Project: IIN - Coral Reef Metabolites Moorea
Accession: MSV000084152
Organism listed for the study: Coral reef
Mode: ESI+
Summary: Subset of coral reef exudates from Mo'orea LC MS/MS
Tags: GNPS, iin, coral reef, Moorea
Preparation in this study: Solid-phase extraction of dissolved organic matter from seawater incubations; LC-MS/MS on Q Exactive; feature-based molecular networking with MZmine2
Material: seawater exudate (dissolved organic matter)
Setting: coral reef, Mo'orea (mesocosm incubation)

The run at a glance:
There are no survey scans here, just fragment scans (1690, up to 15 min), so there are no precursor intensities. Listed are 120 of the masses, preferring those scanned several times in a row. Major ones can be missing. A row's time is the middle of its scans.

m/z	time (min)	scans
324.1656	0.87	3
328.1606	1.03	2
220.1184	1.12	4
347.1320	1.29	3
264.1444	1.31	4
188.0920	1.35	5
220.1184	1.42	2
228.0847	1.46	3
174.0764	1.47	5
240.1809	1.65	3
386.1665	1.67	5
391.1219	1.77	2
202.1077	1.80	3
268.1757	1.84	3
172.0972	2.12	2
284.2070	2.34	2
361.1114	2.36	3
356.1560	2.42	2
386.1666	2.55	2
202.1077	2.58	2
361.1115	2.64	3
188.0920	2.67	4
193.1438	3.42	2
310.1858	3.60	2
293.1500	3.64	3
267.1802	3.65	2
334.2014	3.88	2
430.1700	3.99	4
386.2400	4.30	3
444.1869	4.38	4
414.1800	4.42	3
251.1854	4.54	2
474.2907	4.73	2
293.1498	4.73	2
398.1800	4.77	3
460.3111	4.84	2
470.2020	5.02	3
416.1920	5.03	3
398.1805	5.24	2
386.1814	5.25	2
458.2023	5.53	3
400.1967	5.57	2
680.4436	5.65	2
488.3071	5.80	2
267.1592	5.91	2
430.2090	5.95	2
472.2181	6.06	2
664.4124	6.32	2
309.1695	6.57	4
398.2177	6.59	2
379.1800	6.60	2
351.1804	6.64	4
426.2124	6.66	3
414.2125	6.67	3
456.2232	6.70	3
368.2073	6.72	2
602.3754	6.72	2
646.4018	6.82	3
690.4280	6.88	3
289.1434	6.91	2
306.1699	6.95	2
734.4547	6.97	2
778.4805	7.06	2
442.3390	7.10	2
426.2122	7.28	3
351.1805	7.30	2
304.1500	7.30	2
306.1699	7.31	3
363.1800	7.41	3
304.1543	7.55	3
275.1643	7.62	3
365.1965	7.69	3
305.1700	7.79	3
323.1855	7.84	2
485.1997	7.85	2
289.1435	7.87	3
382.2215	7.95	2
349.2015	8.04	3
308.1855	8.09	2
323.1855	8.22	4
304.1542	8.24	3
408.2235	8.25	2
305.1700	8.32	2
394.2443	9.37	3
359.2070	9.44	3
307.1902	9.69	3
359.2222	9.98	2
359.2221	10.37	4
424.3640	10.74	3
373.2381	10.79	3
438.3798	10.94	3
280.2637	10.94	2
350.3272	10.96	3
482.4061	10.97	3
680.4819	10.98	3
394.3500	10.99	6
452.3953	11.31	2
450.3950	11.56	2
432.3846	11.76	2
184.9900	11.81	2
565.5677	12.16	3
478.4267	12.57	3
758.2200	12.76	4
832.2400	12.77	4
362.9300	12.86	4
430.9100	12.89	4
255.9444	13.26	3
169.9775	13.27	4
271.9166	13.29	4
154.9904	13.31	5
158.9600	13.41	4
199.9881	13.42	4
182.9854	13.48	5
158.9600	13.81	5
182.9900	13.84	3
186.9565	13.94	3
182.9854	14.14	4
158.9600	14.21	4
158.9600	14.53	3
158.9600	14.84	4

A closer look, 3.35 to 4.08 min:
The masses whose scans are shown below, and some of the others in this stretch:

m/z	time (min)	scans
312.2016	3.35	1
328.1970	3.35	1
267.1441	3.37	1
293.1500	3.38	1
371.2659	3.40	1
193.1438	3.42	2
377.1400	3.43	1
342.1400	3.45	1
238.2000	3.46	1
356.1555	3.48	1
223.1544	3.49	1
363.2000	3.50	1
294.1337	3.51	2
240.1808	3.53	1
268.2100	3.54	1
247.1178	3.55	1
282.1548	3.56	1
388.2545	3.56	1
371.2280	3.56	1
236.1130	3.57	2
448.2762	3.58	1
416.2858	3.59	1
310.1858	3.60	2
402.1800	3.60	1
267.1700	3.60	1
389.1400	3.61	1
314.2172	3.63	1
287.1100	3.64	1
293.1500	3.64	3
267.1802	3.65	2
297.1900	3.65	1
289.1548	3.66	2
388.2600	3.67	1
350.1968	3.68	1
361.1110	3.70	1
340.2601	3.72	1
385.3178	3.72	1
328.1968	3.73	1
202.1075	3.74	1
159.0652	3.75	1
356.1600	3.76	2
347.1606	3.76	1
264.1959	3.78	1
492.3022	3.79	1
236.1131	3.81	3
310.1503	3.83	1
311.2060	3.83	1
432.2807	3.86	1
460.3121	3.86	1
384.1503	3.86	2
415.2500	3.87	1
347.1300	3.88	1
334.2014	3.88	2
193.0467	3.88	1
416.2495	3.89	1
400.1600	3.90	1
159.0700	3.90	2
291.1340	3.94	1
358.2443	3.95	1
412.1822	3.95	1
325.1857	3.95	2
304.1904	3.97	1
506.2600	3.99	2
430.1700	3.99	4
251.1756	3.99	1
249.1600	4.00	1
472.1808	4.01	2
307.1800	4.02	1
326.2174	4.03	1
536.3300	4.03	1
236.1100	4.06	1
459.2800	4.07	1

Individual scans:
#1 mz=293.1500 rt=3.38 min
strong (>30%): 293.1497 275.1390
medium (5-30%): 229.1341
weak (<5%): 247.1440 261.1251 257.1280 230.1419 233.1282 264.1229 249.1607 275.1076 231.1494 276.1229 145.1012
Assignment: The ion is C15H21N2O4+. (p = 1.00).
Peaks:
  293.1497 C15H21N2O4+ (precursor)
  275.1390 C15H19N2O3+ (H2O lost)
  264.1229 C14H18NO4+ (CH3N lost)
  257.1280 C15H17N2O2+ (2 H2O lost)
  249.1607 C14H21N2O2+ (CO2 lost)
  247.1440 C14H19N2O2+ (CH2O2 lost)
  233.1282 C13H17N2O2+ (C2H4O2 lost)
  229.1341 C14H17N2O+ (CH2O2 + H2O lost)

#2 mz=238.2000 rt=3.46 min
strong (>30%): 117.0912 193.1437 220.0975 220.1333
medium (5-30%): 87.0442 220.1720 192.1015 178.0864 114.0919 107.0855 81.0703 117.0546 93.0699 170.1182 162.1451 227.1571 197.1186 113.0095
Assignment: Unassigned.

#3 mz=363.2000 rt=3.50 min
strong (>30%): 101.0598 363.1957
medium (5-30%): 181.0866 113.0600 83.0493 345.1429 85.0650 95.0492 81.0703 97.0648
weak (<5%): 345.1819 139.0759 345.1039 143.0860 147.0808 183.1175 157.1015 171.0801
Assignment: Fragments with one fitting formula: 113.0600 C6H9O2+, 101.0598 C5H9O2+, 97.0648 C6H9O+, 95.0492 C6H7O+, 85.0650 C5H9O+, 83.0493 C5H7O+, 81.0703 C6H9+.

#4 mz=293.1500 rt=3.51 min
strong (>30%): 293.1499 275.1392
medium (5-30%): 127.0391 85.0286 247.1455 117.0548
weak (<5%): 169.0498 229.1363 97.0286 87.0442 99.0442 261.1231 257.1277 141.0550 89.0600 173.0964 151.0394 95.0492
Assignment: The ion is C15H21N2O4+. (p = 0.98).
Peaks:
  293.1499 C15H21N2O4+ (precursor)
  275.1392 C15H19N2O3+ (H2O lost)
  261.1231 C14H17N2O3+ (CH4O lost)
  169.0498 C8H9O4+
  127.0391 C6H7O3+
  117.0548 C5H9O3+
  99.0442 C5H7O2+
  97.0286 C5H5O2+
  87.0442 C4H7O2+
  85.0286 C4H5O2+

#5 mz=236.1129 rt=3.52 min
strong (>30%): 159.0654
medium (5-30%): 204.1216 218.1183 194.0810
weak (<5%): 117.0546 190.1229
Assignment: Likely triacetin, CC(=O)OCC(COC(C)=O)OC(C)=O (C9H14O6, [M+NH4]+). (p = 0.81).
Candidates for C9H14O6 [M+NH4]+, with the chance of each:
  triacetin, CC(=O)OCC(COC(C)=O)OC(C)=O (0.81)
  1,1-diacetyloxypropan-2-yl acetate, CC(=O)OC(C)C(OC(C)=O)OC(C)=O (0.04)
  none of these (0.15)
Peaks:
  159.0654 C7H11O4+ (C2H7NO2 lost)
  117.0546 C5H9O3+

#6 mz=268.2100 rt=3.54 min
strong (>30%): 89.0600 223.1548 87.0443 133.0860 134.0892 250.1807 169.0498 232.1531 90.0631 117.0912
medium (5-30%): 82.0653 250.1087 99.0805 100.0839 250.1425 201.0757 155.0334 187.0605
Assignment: Fragments with one fitting formula: 82.0653 C5H8N+.

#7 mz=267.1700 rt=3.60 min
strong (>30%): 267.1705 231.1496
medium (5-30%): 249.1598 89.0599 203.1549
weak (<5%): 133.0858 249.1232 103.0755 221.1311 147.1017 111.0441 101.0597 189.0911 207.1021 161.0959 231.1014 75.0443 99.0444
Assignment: The ion is C14H23N2O3+. (p = 1.00).
Peaks:
  267.1705 C14H23N2O3+ (precursor)
  249.1598 C14H21N2O2+ (H2O lost)
  231.1496 C14H19N2O+ (2 H2O lost)
  203.1549 C13H19N2+ (CH2O2 + H2O lost)
  147.1017 C7H15O3+
  111.0441 C6H7O2+
  103.0755 C5H11O2+

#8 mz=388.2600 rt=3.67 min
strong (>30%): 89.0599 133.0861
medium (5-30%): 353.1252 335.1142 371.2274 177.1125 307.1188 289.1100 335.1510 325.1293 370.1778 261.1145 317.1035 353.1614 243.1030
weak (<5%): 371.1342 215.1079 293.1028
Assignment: Fragments with one fitting formula: 133.0861 C6H13O3+, 89.0599 C4H9O2+.

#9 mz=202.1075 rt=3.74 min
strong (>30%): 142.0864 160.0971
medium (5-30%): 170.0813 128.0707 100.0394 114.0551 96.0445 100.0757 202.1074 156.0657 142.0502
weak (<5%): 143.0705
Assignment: The ion is C9H16NO4+. (p = 1.00).
Peaks:
  202.1074 C9H16NO4+ (precursor)
  170.0813 C8H12NO3+ (CH4O lost)
  160.0971 C7H14NO3+ (C2H2O lost)
  156.0657 C7H10NO3+ (C2H6O lost)
  142.0864 C7H12NO2+ (C2H4O2 lost)
  142.0502 C6H8NO3+ (C3H8O lost)
  128.0707 C6H10NO2+ (C3H6O2 lost)
  114.0551 C5H8NO2+ (C4H8O2 lost)
  100.0757 C5H10NO+
  100.0394 C4H6NO2+
  96.0445 C5H6NO+

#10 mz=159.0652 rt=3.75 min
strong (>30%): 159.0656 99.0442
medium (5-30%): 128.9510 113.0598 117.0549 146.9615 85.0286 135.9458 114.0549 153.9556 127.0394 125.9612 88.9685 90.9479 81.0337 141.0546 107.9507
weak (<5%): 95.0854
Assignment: The ion is C7H11O4+. May be an in-source fragment. (p = 0.97).
Peaks:
  159.0656 C7H11O4+ (precursor)
  141.0546 C7H9O3+ (H2O lost)
  127.0394 C6H7O3+ (CH4O lost)
  117.0549 C5H9O3+ (C2H2O lost)
  113.0598 C6H9O2+ (CH2O2 lost)
  99.0442 C5H7O2+ (C2H4O2 lost)
  85.0286 C4H5O2+ (C3H6O2 lost)
  81.0337 C5H5O+ (C2H6O3 lost)

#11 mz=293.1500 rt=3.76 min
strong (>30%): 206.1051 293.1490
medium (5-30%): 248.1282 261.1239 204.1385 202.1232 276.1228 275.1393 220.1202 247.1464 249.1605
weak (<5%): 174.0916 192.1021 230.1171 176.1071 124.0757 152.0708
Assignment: C15H21N2O4+; most likely C15H20N2O4 as [M+H]+. No structure assigned. (p = 0.87).
Peaks:
  293.1490 C15H21N2O4+ (precursor)
  276.1228 C15H18NO4+ (NH3 lost)
  275.1393 C15H19N2O3+ (H2O lost)
  261.1239 C14H17N2O3+ (CH4O lost)
  249.1605 C14H21N2O2+ (CO2 lost)
  248.1282 C14H18NO3+ (CH3NO lost)
  206.1051 C11H14N2O2+•
  204.1385 C13H18NO+ (C2H3NO3 lost)
  202.1232 C13H16NO+ (C2H5NO3 lost)

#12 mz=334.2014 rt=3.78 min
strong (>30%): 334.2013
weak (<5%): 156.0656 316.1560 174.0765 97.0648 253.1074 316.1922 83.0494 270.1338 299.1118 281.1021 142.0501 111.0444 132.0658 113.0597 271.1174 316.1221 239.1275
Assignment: The ion is C19H28NO4+. (p = 0.96).
Peaks:
  334.2013 C19H28NO4+ (precursor)
  316.1922 C19H26NO3+ (H2O lost)
  239.1275 C13H19O4+ (C6H9N lost)
  174.0765 C7H12NO4+
  156.0656 C7H10NO3+
  142.0501 C6H8NO3+
  132.0658 C5H10NO3+
  113.0597 C6H9O2+
  111.0444 C6H7O2+
  97.0648 C6H9O+
  83.0494 C5H7O+

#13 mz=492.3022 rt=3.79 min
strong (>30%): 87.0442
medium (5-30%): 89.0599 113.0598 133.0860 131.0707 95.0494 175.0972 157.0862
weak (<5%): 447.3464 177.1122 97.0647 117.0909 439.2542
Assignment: [M+NH4]+ of C20H42O12; a weak lead is OCCOCCOCCOCCOCCOOCCOCCOCCOCCOCCO or something close to it. (p = 0.52).
Candidates for C20H42O12 [M+NH4]+, with the chance of each:
  OCCOCCOCCOCCOCCOOCCOCCOCCOCCOCCO (0.20)
  none of these (0.80)
Peaks:
  175.0972 C8H15O4+
  157.0862 C8H13O3+
  133.0860 C6H13O3+
  131.0707 C6H11O3+
  113.0598 C6H9O2+
  95.0494 C6H7O+
  89.0599 C4H9O2+
  87.0442 C4H7O2+

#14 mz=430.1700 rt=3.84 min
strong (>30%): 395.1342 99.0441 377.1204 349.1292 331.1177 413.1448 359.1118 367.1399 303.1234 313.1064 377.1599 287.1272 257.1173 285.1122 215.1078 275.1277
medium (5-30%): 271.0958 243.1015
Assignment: C19H28NO10+; most likely C19H24O10 as [M+NH4]+. No structure assigned. (p = 0.95).
Peaks:
  413.1448 C19H25O10+ (NH3 lost)
  395.1342 C19H23O9+ (H2O + NH3 lost)
  367.1399 C18H23O8+ (CH5NO2 lost)
  359.1118 C19H19O7+
  349.1292 C18H21O7+
  331.1177 C18H19O6+
  313.1064 C18H17O5+
  303.1234 C17H19O5+
  287.1272 C17H19O4+
  285.1122 C17H17O4+
  275.1277 C16H19O4+
  271.0958 C16H15O4+
  257.1173 C16H17O3+
  215.1078 C14H15O2+
  99.0441 C5H7O2+

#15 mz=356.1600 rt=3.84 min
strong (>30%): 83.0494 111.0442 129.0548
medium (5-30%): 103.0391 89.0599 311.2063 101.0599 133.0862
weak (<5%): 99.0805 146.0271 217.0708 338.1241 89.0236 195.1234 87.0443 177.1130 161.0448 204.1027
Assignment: Fragments with one fitting formula: 133.0862 C6H13O3+, 129.0548 C6H9O3+, 111.0442 C6H7O2+, 103.0391 C4H7O3+, 101.0599 C5H9O2+, 89.0599 C4H9O2+, 83.0494 C5H7O+.

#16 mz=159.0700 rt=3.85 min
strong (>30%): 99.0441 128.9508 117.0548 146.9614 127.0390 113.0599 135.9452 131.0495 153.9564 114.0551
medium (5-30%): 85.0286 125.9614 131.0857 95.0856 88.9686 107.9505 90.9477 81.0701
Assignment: Fragments with one fitting formula: 95.0856 C7H11+, 81.0701 C6H9+.

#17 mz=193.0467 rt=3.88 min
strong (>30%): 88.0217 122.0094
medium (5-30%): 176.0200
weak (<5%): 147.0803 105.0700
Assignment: Likely (3-amino-3-oxopropyl) N,N-dimethylcarbamodithioate, CN(C)C(=S)SCCC(N)=O (C6H12N2OS2, [M+H]+). (p = 0.72). Likely class: Carboxylic acids and derivatives.
Candidates for C6H12N2OS2 [M+H]+, with the chance of each:
  (3-amino-3-oxopropyl) N,N-dimethylcarbamodithioate, CN(C)C(=S)SCCC(N)=O (0.72)
  none of these (0.28)
Peaks:
  176.0200 C6H10NOS2+ (NH3 lost)
  122.0094 C3H8NS2+ (C3H5NO lost)
  88.0217 C3H6NS+

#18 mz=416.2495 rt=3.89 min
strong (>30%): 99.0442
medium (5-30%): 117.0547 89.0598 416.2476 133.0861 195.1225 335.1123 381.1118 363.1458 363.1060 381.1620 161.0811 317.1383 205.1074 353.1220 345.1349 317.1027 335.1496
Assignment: C17H38NO10+; most likely C17H34O10 as [M+NH4]+. No structure assigned. (p = 0.97).
Peaks:
  416.2476 C17H38NO10+ (precursor)
  205.1074 C9H17O5+
  195.1225 C8H19O5+
  161.0811 C7H13O4+
  133.0861 C6H13O3+
  117.0547 C5H9O3+
  99.0442 C5H7O2+
  89.0598 C4H9O2+

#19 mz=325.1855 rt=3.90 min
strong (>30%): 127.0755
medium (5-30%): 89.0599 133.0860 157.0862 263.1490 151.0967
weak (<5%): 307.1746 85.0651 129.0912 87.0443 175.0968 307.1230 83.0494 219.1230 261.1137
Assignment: C14H29O8+; most likely C14H28O8 as [M+H]+. No structure assigned. (p = 0.99).
Peaks:
  307.1746 C14H27O7+ (H2O lost)
  263.1490 C12H23O6+ (C2H6O2 lost)
  157.0862 C8H13O3+
  151.0967 C6H15O4+
  133.0860 C6H13O3+
  129.0912 C7H13O2+
  127.0755 C7H11O2+
  89.0599 C4H9O2+
  85.0651 C5H9O+

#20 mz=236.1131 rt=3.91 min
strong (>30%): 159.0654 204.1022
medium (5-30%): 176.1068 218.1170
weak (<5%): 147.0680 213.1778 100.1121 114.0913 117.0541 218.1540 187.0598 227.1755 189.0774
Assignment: Likely triacetin, CC(=O)OCC(COC(C)=O)OC(C)=O (C9H14O6, [M+NH4]+). A better scan would help confirm this. (p = 0.76).
Candidates for C9H14O6 [M+NH4]+, with the chance of each:
  triacetin, CC(=O)OCC(COC(C)=O)OC(C)=O (0.76)
  1,1-diacetyloxypropan-2-yl acetate, CC(=O)OC(C)C(OC(C)=O)OC(C)=O (0.04)
  none of these (0.20)
Peaks:
  159.0654 C7H11O4+ (C2H7NO2 lost)

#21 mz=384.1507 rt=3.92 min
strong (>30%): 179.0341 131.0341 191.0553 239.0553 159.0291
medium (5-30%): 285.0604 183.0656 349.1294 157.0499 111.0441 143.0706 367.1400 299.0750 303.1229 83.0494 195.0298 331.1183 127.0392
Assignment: C14H26NO11+; most likely C14H22O11 as [M+NH4]+. No structure assigned. (p = 0.93).
Peaks:
  285.0604 C12H13O8+
  239.0553 C11H11O6+
  195.0298 C9H7O5+
  191.0553 C7H11O6+
  183.0656 C9H11O4+
  179.0341 C9H7O4+
  159.0291 C6H7O5+
  157.0499 C7H9O4+
  143.0706 C7H11O3+
  131.0341 C5H7O4+
  127.0392 C6H7O3+
  111.0441 C6H7O2+
  83.0494 C5H7O+

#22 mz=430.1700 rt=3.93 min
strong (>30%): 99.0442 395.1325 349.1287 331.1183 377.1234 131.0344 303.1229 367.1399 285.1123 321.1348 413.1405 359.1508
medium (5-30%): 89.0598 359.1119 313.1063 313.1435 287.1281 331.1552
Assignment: C19H28NO10+; most likely C19H24O10 as [M+NH4]+. No structure assigned. (p = 0.94).
Peaks:
  377.1234 C19H21O8+ (2 H2O + NH3 lost)
  367.1399 C18H23O8+ (CH5NO2 lost)
  359.1119 C19H19O7+
  349.1287 C18H21O7+
  331.1183 C18H19O6+
  321.1348 C17H21O6+
  313.1063 C18H17O5+
  303.1229 C17H19O5+
  287.1281 C17H19O4+
  285.1123 C17H17O4+
  131.0344 C5H7O4+
  99.0442 C5H7O2+
  89.0598 C4H9O2+

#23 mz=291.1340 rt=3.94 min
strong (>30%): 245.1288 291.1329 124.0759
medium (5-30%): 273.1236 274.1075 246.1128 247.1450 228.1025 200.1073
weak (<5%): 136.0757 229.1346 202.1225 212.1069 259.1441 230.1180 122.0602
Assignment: The ion is C15H19N2O4+. (p = 1.00).
Peaks:
  291.1329 C15H19N2O4+ (precursor)
  274.1075 C15H16NO4+ (NH3 lost)
  273.1236 C15H17N2O3+ (H2O lost)
  247.1450 C14H19N2O2+ (CO2 lost)
  246.1128 C14H16NO3+ (CH3NO lost)
  245.1288 C14H17N2O2+ (CH2O2 lost)
  228.1025 C14H14NO2+ (CH5NO2 lost)
  200.1073 C13H14NO+ (C2H5NO3 lost)
  136.0757 C8H10NO+
  124.0759 C7H10NO+

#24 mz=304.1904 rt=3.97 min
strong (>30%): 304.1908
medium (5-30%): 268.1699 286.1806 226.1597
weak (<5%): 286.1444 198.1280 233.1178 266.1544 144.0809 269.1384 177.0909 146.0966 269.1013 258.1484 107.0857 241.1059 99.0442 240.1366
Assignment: Ion formula probably C18H26NO3+. (p = 0.54).
Peaks:
  304.1908 C18H26NO3+ (precursor)
  286.1806 C18H24NO2+ (H2O lost)
  268.1699 C18H22NO+ (2 H2O lost)
  258.1484 C16H20NO2+ (C2H6O lost)
  233.1178 C14H17O3+ (C4H9N lost)
  226.1597 C16H20N+ (C2H6O3 lost)
  198.1280 C14H16N+
  177.0909 C11H13O2+
  146.0966 C10H12N+
  144.0809 C10H10N+
  107.0857 C8H11+
  99.0442 C5H7O2+

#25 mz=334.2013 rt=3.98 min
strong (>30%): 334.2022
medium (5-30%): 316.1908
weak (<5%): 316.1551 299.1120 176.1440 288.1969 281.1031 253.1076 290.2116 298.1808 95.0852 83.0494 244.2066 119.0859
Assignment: C19H28NO4+; most likely C19H27NO4 as [M+H]+. No structure assigned. (p = 0.85).
Peaks:
  334.2022 C19H28NO4+ (precursor)
  316.1908 C19H26NO3+ (H2O lost)
  298.1808 C19H24NO2+ (2 H2O lost)
  290.2116 C18H28NO2+ (CO2 lost)
  288.1969 C18H26NO2+ (CH2O2 lost)
  176.1440 C12H18N+
  95.0852 C7H11+
  83.0494 C5H7O+

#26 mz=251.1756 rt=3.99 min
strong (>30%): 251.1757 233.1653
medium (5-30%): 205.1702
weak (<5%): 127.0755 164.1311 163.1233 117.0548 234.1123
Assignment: C14H23N2O2+; most likely C14H22N2O2 as [M+H]+. No structure assigned. (p = 0.98).
Peaks:
  251.1757 C14H23N2O2+ (precursor)
  233.1653 C14H21N2O+ (H2O lost)
  205.1702 C13H21N2+ (CH2O2 lost)
  127.0755 C7H11O2+

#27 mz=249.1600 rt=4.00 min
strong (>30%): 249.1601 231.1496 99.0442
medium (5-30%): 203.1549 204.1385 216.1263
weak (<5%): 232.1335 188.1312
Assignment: C14H21N2O2+; most likely C14H20N2O2 as [M+H]+. No structure assigned. (p = 0.74).
Peaks:
  249.1601 C14H21N2O2+ (precursor)
  232.1335 C14H18NO2+ (NH3 lost)
  231.1496 C14H19N2O+ (H2O lost)
  204.1385 C13H18NO+ (CH3NO lost)
  203.1549 C13H19N2+ (CH2O2 lost)
  99.0442 C5H7O2+

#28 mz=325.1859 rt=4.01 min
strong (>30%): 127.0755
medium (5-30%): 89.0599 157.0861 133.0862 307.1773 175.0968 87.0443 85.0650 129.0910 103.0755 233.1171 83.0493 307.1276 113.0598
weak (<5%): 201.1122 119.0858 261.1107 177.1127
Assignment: C14H29O8+; most likely C14H28O8 as [M+H]+. No structure assigned. (p = 0.96).
Peaks:
  177.1127 C8H17O4+
  175.0968 C8H15O4+
  157.0861 C8H13O3+
  133.0862 C6H13O3+
  129.0910 C7H13O2+
  127.0755 C7H11O2+
  119.0858 C9H11+
  113.0598 C6H9O2+
  103.0755 C5H11O2+
  89.0599 C4H9O2+
  87.0443 C4H7O2+
  85.0650 C5H9O+
  83.0493 C5H7O+

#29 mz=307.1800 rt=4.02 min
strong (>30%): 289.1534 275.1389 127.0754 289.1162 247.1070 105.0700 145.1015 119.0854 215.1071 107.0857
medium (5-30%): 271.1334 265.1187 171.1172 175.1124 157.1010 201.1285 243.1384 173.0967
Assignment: Fragments with one fitting formula: 171.1172 C13H15+, 157.1010 C12H13+, 145.1015 C11H13+, 127.0754 C7H11O2+, 119.0854 C9H11+, 107.0857 C8H11+, 105.0700 C8H9+.

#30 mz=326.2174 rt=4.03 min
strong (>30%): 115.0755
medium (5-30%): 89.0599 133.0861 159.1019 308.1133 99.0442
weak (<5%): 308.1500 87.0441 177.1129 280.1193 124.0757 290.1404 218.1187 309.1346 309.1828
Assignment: C14H32NO7+; most likely C14H28O7 as [M+NH4]+. No structure assigned. (p = 0.97).
Candidates for C14H28O7 [M+NH4]+, with the chance of each:
  CC(=O)CCOCCOCCOCCOCCOCCO (0.41)
  C=COCCOCCOCCOCCOCCOCCO (0.26)
  CCCC(=O)OCCOCCOCCOCCOCCO (0.03)
  none of these (0.30)
Peaks:
  159.1019 C8H15O3+
  133.0861 C6H13O3+
  115.0755 C6H11O2+
  99.0442 C5H7O2+
  89.0599 C4H9O2+

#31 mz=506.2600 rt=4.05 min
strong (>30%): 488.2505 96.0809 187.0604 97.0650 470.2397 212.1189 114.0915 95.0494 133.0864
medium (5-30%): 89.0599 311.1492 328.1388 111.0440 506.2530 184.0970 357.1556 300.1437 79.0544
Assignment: C23H40NO11+; most likely C23H39NO11 as [M+H]+. No structure assigned. (p = 0.96).
Peaks:
  488.2505 C23H38NO10+ (H2O lost)
  470.2397 C23H36NO9+ (2 H2O lost)
  357.1556 C17H25O8+
  328.1388 C15H22NO7+
  311.1492 C16H23O6+
  300.1437 C14H22NO6+
  212.1189 C15H16O+•
  187.0604 C8H11O5+
  184.0970 C9H14NO3+
  133.0864 C6H13O3+
  114.0915 C6H12NO+
  111.0440 C6H7O2+
  97.0650 C6H9O+
  96.0809 C6H10N+
  95.0494 C6H7O+
  89.0599 C4H9O2+
  79.0544 C6H7+

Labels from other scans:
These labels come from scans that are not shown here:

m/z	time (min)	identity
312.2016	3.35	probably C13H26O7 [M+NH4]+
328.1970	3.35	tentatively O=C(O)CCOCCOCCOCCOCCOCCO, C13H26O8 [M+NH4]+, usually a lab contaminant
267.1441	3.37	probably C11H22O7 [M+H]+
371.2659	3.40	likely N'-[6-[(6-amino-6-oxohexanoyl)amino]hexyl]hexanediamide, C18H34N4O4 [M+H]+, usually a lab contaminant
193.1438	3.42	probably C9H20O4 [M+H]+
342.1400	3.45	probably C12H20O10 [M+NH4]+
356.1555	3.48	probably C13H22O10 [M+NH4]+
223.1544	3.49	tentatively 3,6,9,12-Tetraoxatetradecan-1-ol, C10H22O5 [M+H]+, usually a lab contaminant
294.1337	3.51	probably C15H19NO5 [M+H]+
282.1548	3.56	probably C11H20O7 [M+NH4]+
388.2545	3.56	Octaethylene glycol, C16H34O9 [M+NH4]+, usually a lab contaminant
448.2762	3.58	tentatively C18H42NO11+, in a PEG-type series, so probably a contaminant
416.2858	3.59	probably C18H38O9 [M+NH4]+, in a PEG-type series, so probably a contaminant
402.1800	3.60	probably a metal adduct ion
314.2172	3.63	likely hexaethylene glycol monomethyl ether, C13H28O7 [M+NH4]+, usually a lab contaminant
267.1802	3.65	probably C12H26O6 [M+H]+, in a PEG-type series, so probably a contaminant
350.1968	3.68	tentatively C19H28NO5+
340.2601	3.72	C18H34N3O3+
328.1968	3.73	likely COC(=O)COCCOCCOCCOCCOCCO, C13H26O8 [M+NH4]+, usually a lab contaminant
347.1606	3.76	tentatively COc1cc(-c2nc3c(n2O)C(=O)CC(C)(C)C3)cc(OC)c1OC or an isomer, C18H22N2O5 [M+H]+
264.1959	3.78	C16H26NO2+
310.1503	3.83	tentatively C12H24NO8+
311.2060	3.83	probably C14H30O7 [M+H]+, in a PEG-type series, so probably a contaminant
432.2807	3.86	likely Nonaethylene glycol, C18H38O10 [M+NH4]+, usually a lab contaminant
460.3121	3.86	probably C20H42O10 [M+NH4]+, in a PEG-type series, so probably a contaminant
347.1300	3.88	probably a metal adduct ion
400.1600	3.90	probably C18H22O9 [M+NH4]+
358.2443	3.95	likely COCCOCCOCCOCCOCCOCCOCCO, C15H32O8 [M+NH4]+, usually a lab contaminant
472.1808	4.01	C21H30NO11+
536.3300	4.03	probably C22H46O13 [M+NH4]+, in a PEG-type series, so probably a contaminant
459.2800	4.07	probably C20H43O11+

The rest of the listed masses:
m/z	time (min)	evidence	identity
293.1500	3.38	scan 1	C15H21N2O4+
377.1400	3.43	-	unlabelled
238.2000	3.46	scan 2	unlabelled
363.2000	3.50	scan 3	unlabelled
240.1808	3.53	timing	probably [M+NH4]+ of the molecule that gives 223.1544 (tentatively 3,6,9,12-Tetraoxatetradecan-1-ol), usually a lab contaminant
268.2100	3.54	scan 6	unlabelled
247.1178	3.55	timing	probably [M+H-H2O]+ of the molecule that gives 282.1548 (C11H20O7)
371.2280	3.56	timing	probably [M+H]+ of the molecule that gives 388.2545 (Octaethylene glycol), usually a lab contaminant
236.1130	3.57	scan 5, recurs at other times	likely triacetin, C9H14O6 [M+NH4]+ (perhaps background, or a peak's tail)
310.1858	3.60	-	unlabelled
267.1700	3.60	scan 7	C14H23N2O3+
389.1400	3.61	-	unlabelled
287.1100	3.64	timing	probably [M+Na]+ of the molecule that gives 282.1548 (C11H20O7)
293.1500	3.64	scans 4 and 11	probably C15H20N2O4 [M+H]+
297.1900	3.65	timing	probably [M+H]+ of the molecule that gives 314.2172 (likely hexaethylene glycol monomethyl ether), usually a lab contaminant
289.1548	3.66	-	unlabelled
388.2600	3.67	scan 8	unlabelled
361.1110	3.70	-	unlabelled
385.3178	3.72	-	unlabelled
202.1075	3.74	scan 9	C9H16NO4+
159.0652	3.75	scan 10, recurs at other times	C7H11O4+ (perhaps background, or a peak's tail)
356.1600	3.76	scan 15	unlabelled
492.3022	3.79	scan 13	tentatively OCCOCCOCCOCCOCCOOCCOCCOCCOCCOCCO or an isomer, C20H42O12 [M+NH4]+, usually a lab contaminant
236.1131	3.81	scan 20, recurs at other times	likely triacetin, C9H14O6 [M+NH4]+ (perhaps background, or a peak's tail)
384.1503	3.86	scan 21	probably C14H22O11 [M+NH4]+
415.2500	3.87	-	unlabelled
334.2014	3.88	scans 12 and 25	probably C19H27NO4 [M+H]+
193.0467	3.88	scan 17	likely (3-amino-3-oxopropyl) N,N-dimethylcarbamodithioate, C6H12N2OS2 [M+H]+, usually a lab contaminant
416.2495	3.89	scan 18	probably C17H34O10 [M+NH4]+, in a PEG-type series, so probably a contaminant
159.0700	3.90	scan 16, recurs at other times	unlabelled (perhaps background, or a peak's tail)
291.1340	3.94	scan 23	C15H19N2O4+
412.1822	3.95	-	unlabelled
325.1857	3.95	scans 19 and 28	probably C14H28O8 [M+H]+
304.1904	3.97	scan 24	tentatively C18H26NO3+
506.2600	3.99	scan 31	probably C23H39NO11 [M+H]+
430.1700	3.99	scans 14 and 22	probably C19H24O10 [M+NH4]+
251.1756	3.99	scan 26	probably C14H22N2O2 [M+H]+
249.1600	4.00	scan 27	probably C14H20N2O2 [M+H]+
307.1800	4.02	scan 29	unlabelled
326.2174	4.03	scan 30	probably C14H28O7 [M+NH4]+
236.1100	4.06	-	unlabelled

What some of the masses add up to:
- At 3.49 min, 2 masses probably come from one molecule, tentatively 3,6,9,12-Tetraoxatetradecan-1-ol (C10H22O5), usually a lab contaminant: 223.1544 [M+H]+ and 240.1808 [M+NH4]+.
- At 3.56 min, 3 masses probably come from one molecule, C11H20O7: 282.1548 [M+NH4]+, 287.1100 [M+Na]+ and 247.1178 [M+H-H2O]+.
- At 3.56 min, 2 masses probably come from one molecule, Octaethylene glycol (C16H34O9), usually a lab contaminant: 388.2545 [M+NH4]+ and 371.2280 [M+H]+.
- At 3.63 min, 2 masses probably come from one molecule, likely hexaethylene glycol monomethyl ether (C13H28O7), usually a lab contaminant: 314.2172 [M+NH4]+ and 297.1900 [M+H]+.